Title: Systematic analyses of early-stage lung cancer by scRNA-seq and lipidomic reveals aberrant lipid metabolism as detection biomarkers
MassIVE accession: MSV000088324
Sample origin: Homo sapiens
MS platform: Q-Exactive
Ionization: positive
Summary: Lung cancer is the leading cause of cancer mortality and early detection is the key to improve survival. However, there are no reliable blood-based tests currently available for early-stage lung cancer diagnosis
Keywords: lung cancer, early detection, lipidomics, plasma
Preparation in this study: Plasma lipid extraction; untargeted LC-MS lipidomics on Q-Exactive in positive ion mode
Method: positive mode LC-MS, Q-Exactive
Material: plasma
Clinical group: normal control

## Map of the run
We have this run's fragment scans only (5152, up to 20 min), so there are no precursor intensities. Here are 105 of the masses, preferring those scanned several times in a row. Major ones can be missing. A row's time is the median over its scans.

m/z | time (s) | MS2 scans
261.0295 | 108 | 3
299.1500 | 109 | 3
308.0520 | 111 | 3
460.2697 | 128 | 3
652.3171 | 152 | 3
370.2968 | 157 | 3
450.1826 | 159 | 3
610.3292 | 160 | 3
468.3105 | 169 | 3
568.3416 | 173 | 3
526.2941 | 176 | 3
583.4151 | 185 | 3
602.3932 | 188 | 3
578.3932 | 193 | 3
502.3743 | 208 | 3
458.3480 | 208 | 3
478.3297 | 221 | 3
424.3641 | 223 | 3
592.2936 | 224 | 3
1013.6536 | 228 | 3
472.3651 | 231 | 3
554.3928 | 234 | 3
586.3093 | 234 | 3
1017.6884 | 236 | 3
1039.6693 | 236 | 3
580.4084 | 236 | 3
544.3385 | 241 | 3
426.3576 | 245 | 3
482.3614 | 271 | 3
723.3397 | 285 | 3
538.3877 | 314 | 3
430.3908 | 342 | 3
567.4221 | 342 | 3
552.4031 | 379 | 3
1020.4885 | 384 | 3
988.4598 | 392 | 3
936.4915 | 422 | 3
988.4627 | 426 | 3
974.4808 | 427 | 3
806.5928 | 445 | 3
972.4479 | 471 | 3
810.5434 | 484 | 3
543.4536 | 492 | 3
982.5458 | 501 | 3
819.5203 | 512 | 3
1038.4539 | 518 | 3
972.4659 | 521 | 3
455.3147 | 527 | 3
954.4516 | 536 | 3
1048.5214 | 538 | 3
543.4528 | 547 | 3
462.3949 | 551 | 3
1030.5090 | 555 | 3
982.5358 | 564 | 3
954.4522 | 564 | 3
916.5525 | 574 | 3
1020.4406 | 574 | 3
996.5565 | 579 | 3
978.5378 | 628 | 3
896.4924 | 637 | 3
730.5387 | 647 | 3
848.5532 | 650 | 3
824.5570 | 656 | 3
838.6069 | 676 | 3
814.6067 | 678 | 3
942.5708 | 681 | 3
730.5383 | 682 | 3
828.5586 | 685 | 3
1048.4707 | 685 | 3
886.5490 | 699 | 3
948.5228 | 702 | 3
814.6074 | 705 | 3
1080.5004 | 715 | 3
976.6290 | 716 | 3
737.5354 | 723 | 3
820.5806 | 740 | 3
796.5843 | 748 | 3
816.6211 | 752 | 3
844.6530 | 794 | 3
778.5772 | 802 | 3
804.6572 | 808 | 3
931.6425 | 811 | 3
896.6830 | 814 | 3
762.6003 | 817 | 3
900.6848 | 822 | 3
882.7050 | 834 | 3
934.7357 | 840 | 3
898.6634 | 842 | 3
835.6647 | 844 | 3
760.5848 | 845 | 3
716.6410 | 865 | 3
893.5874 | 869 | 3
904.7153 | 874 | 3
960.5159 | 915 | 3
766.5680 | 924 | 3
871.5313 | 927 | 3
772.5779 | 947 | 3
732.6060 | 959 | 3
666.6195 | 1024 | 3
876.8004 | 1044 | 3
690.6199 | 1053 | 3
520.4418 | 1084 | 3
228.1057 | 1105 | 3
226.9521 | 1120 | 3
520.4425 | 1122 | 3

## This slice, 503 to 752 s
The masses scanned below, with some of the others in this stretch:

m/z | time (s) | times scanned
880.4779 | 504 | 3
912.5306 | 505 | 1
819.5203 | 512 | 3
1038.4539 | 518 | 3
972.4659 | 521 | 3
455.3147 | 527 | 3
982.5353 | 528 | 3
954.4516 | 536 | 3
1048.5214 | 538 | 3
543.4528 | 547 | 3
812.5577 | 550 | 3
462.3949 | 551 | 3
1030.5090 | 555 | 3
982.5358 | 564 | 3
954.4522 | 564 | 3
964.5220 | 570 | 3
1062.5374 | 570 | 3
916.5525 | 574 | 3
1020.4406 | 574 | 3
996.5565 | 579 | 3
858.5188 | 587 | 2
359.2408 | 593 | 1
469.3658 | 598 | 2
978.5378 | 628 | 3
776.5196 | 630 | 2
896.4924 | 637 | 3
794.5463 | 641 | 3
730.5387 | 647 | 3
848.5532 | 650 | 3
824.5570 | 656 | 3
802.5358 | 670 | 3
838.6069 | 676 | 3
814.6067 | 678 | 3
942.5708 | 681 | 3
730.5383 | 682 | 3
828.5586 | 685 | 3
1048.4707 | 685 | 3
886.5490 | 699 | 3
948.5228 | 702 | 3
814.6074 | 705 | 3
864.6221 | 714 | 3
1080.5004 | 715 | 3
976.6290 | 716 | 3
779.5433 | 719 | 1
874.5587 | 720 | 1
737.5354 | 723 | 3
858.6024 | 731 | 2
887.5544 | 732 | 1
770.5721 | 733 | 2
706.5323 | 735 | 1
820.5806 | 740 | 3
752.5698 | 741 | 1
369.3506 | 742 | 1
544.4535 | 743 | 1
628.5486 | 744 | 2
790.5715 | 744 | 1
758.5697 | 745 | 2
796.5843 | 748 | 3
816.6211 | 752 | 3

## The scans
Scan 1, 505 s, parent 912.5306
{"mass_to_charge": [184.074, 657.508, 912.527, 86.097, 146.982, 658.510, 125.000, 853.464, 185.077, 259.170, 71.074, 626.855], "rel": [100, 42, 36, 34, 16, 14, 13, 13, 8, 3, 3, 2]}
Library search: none. No confident formula. Losses from the precursor: C3H9N to 853.464. Low-mass fragments fit 86.097 C5H12N+.

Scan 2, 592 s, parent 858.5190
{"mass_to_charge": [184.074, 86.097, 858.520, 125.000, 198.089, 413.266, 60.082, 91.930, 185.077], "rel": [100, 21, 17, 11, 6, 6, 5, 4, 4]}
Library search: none. No confident formula. Low-mass fragments fit 86.097 C5H12N+, 60.082 C3H10N+.

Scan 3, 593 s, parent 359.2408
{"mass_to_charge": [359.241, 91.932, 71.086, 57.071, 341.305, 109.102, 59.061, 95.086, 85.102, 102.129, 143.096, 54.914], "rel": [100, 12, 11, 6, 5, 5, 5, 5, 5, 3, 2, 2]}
Ion C17H36NaO6+, likely [M+Na]+ of C17H36O6; structure open. Confidence 0.88. Likely class: Organooxygen compounds. This ion alone may not settle the call.
Assigned peaks: m/z 57.071 C4H9+ | m/z 71.086 C5H11+ | m/z 85.102 C6H13+ | m/z 95.086 C7H11+ | m/z 109.102 C8H13+ | m/z 359.241 precursor

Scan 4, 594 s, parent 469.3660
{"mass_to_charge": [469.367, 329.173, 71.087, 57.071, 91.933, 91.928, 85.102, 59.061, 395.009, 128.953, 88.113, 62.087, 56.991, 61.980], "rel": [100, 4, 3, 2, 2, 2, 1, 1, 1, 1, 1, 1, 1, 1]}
Tentative composition C31H49O3+. The call may need more than this one scan.

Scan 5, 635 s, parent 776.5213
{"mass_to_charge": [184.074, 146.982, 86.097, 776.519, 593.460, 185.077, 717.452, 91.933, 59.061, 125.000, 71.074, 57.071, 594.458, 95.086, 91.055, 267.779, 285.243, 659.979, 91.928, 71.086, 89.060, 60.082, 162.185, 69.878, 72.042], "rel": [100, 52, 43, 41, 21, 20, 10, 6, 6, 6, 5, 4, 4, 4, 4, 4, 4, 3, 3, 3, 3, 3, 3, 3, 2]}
Ion formula C42H76NNaO8P+; adduct and structure open. Confidence 0.99. Likely class: Glycerophospholipids.
Assigned peaks: m/z 57.071 C4H9+ | m/z 86.097 C5H12N+ | m/z 95.086 C7H11+ | m/z 146.982 C2H5NaO4P+ | m/z 717.452 C39H67NaO8P+ | m/z 776.519 precursor

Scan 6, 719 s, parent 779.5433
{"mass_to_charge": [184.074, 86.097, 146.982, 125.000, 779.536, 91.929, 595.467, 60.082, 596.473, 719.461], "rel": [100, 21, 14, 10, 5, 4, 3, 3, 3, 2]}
Tentative composition C42H78NNaO8P+. The selected precursor is its M+1 isotope peak. Confidence 0.66.

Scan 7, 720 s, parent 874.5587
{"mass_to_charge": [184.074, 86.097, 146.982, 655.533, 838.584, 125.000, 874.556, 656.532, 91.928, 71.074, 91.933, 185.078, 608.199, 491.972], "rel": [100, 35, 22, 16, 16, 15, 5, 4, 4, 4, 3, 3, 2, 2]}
Ion formula C47H82NNaO10P+; adduct and structure open. Confidence 0.96. Likely class: Glycerophospholipids. This ion alone may not settle the call.
Assigned peaks: m/z 86.097 C5H12N+ | m/z 146.982 C2H5NaO4P+ | m/z 874.556 precursor

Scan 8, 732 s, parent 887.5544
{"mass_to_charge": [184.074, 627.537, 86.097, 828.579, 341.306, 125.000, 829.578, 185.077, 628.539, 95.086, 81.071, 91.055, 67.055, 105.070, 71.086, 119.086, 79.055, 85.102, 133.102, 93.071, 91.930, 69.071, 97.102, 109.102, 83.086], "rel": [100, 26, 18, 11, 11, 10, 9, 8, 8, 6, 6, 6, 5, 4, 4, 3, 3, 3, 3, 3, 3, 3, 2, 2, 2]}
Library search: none. No confident formula. Low-mass fragments fit 95.086 C7H11+, 91.055 C7H7+, 86.097 C5H12N+, 81.071 C6H9+.

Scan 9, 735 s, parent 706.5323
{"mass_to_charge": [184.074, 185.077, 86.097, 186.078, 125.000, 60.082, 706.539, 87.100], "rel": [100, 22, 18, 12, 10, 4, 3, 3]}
C38H76NO8P, seen as [M+H]+: PC 30:0. Compound class: phosphatidylcholine.
Assigned peaks: m/z 60.082 C3H10N+ | m/z 86.097 C5H12N+ | m/z 125.000 C2H6O4P+ | m/z 706.539 precursor

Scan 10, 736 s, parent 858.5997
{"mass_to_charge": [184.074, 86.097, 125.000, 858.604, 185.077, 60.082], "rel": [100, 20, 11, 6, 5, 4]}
Level 3: PC 42:8 | C50H84NO8P | [M+H]+.
Assigned peaks: m/z 86.097 C5H12N+ | m/z 125.000 C2H6O4P+ | m/z 858.604 precursor

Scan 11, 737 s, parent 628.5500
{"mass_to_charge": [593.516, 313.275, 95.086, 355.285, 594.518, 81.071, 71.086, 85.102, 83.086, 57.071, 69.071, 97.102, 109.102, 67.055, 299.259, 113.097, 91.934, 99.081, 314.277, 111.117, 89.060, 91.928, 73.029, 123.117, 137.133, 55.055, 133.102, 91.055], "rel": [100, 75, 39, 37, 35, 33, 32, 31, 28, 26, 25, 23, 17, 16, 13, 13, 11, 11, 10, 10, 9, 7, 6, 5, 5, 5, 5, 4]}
Ion formula C37H74NO6+; adduct and structure open. Confidence 0.90.
Assigned peaks: m/z 55.055 C4H7+ | m/z 57.071 C4H9+ | m/z 67.055 C5H7+ | m/z 69.071 C5H9+ | m/z 71.086 C5H11+ | m/z 73.029 C3H5O2+ | m/z 81.071 C6H9+ | m/z 83.086 C6H11+ | m/z 85.102 C6H13+ | m/z 91.055 C7H7+ | m/z 95.086 C7H11+ | m/z 97.102 C7H13+ | m/z 99.081 C6H11O+ | m/z 109.102 C8H13+ | m/z 111.117 C8H15+ | m/z 113.097 C7H13O+ | m/z 123.117 C9H15+ | m/z 133.102 C10H13+ | m/z 137.133 C10H17+ | m/z 299.259 C18H35O3+ | m/z 313.275 C19H37O3+ | m/z 355.285 C21H39O4+ | m/z 593.516 C37H69O5+

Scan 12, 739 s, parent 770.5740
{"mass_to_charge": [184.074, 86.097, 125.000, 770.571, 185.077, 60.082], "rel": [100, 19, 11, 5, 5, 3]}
Ion formula C43H81NO8P+; adduct and structure open. Confidence 1.00. Likely class: Glycerophospholipids.
Assigned peaks: m/z 86.097 C5H12N+ | m/z 125.000 C2H6O4P+ | m/z 770.571 precursor

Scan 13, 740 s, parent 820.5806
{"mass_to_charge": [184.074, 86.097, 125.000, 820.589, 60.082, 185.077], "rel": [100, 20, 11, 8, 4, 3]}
Ion C47H83NO8P+, likely [M+H]+ of C47H82NO8P; structure open. Confidence 0.98. Likely class: Glycerophospholipids.
Assigned peaks: m/z 86.097 C5H12N+ | m/z 125.000 C2H6O4P+ | m/z 820.589 precursor

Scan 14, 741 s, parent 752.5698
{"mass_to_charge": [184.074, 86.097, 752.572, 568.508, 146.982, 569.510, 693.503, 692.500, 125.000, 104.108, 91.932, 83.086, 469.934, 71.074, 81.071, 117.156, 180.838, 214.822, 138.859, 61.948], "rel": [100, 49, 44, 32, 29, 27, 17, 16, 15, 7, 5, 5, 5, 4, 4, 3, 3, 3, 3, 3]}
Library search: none. No confident formula. Losses from the precursor: C3H9N to 693.503. Low-mass fragments fit 104.108 C5H14NO+, 86.097 C5H12N+.

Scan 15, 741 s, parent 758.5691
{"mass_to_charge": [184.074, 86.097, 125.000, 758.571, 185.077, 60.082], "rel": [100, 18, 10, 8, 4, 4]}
Fragments are those of a phosphatidylcholine. Mass fits PC 34:2, C42H80NO8P, as [M+H]+. Sum composition; the individual chains are not resolved.
Assigned peaks: m/z 86.097 C5H12N+ | m/z 125.000 C2H6O4P+ | m/z 758.571 precursor

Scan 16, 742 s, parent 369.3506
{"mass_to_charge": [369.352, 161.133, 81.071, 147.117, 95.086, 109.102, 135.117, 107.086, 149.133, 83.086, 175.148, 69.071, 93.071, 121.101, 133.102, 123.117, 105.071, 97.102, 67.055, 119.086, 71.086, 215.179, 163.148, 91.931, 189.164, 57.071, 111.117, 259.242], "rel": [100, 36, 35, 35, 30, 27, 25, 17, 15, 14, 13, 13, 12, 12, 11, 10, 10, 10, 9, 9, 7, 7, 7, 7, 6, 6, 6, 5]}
Ion formula C27H45+; adduct and structure open. Confidence 1.00. Likely class: Steroids and steroid derivatives.
Assigned peaks: m/z 57.071 C4H9+ | m/z 67.055 C5H7+ | m/z 69.071 C5H9+ | m/z 71.086 C5H11+ | m/z 81.071 C6H9+ | m/z 83.086 C6H11+ | m/z 93.071 C7H9+ | m/z 95.086 C7H11+ | m/z 97.102 C7H13+ | m/z 105.071 C8H9+ | m/z 107.086 C8H11+ | m/z 109.102 C8H13+ | m/z 111.117 C8H15+ | m/z 119.086 C9H11+ | m/z 121.101 C9H13+ | m/z 123.117 C9H15+ | m/z 133.102 C10H13+ | m/z 135.117 C10H15+ | m/z 147.117 C11H15+ | m/z 149.133 C11H17+ | m/z 161.133 C12H17+ | m/z 163.148 C12H19+ | m/z 175.148 C13H19+ | m/z 189.164 C14H21+ | m/z 215.179 C16H23+ | m/z 259.242 C19H31+ | m/z 369.352 precursor

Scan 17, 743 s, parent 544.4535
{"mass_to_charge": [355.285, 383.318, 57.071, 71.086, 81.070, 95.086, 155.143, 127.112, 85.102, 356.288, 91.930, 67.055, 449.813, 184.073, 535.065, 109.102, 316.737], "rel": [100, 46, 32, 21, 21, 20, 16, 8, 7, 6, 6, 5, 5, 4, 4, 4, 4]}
Ion C31H62NO6+, likely [M+NH4]+ of C31H58O6; structure open. Confidence 1.00. Likely class: Glycerolipids.
Assigned peaks: m/z 57.071 C4H9+ | m/z 67.055 C5H7+ | m/z 71.086 C5H11+ | m/z 81.070 C6H9+ | m/z 85.102 C6H13+ | m/z 95.086 C7H11+ | m/z 109.102 C8H13+ | m/z 127.112 C8H15O+ | m/z 155.143 C10H19O+ | m/z 355.285 C21H39O4+ | m/z 383.318 C23H43O4+

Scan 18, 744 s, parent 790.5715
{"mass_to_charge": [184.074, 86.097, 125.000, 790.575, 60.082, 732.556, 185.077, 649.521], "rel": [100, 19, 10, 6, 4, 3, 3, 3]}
[M+H]+ of PC O-38:7, C46H80NO7P (rule-based lipid annotation).
Assigned peaks: m/z 86.097 C5H12N+ | m/z 125.000 C2H6O4P+ | m/z 790.575 precursor

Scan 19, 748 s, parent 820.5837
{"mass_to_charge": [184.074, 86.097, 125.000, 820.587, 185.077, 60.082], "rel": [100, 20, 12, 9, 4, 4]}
Ion formula C47H83NO8P+; adduct and structure open. Confidence 0.99. Likely class: Glycerophospholipids.
Assigned peaks: m/z 86.097 C5H12N+ | m/z 125.000 C2H6O4P+ | m/z 820.587 precursor

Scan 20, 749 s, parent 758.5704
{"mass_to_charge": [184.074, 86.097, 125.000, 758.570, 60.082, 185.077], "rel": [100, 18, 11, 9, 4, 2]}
Fragments are those of a phosphatidylcholine. Mass fits PC 34:2, C42H80NO8P, as [M+H]+.
Assigned peaks: m/z 86.097 C5H12N+ | m/z 125.000 C2H6O4P+ | m/z 758.570 precursor

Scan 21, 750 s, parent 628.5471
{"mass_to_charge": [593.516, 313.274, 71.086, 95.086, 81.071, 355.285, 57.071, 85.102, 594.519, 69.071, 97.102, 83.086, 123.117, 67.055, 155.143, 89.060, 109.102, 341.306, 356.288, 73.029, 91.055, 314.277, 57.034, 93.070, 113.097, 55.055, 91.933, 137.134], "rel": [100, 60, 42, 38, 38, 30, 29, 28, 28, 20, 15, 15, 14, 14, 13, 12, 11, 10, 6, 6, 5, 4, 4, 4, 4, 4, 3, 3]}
Tentative composition C37H74NO6+.
Assigned peaks: m/z 57.071 C4H9+ | m/z 67.055 C5H7+ | m/z 69.071 C5H9+ | m/z 71.086 C5H11+ | m/z 73.029 C3H5O2+ | m/z 81.071 C6H9+ | m/z 83.086 C6H11+ | m/z 85.102 C6H13+ | m/z 91.055 C7H7+ | m/z 95.086 C7H11+ | m/z 97.102 C7H13+ | m/z 109.102 C8H13+ | m/z 123.117 C9H15+ | m/z 155.143 C10H19O+ | m/z 313.274 C19H37O3+ | m/z 341.306 C21H41O3+ | m/z 355.285 C21H39O4+ | m/z 593.516 C37H69O5+

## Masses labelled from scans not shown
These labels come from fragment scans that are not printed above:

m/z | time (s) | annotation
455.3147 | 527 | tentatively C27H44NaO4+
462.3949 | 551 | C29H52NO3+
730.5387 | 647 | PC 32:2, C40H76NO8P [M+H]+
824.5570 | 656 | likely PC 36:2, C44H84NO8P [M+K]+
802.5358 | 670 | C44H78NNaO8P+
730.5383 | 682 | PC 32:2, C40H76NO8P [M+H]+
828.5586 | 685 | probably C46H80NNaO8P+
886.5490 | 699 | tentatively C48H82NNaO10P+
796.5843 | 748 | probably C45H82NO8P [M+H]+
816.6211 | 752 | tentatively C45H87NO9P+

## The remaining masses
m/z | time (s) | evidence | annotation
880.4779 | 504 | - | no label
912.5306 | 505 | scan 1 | no label
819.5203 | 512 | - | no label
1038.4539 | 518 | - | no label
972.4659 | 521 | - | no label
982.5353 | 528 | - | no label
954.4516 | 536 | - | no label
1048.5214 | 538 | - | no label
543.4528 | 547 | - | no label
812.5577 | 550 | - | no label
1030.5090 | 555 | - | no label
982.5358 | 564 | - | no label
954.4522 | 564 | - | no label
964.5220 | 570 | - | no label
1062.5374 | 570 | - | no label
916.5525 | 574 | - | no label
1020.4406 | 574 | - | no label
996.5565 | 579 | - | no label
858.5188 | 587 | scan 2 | no label
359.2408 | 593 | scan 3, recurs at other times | probably C17H36O6 [M+Na]+ (perhaps background, or a peak's tail)
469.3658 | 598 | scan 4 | tentatively C31H49O3+
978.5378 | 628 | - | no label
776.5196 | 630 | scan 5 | C42H76NNaO8P+
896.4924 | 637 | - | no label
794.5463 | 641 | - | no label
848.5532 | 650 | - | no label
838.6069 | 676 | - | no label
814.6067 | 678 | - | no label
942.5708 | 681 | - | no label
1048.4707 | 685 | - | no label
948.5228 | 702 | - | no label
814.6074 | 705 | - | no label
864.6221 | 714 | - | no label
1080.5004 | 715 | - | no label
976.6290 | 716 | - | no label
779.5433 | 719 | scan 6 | perhaps an isotope peak of C42H78NNaO8P+
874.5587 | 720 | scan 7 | probably C47H82NNaO10P+
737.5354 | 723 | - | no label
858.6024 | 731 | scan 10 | PC 42:8, C50H84NO8P [M+H]+
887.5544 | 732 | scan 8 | no label
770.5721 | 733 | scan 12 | C43H81NO8P+
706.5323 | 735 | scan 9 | putatively PC 30:0, C38H76NO8P [M+H]+
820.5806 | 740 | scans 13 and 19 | probably C47H82NO8P [M+H]+
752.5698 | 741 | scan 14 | no label
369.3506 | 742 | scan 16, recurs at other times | C27H45+ (perhaps background, or a peak's tail)
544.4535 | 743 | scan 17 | probably C31H58O6 [M+NH4]+
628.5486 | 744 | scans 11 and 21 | C37H74NO6+
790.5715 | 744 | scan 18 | PC O-38:7, C46H80NO7P [M+H]+
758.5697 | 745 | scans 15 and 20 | PC 34:2, C42H80NO8P [M+H]+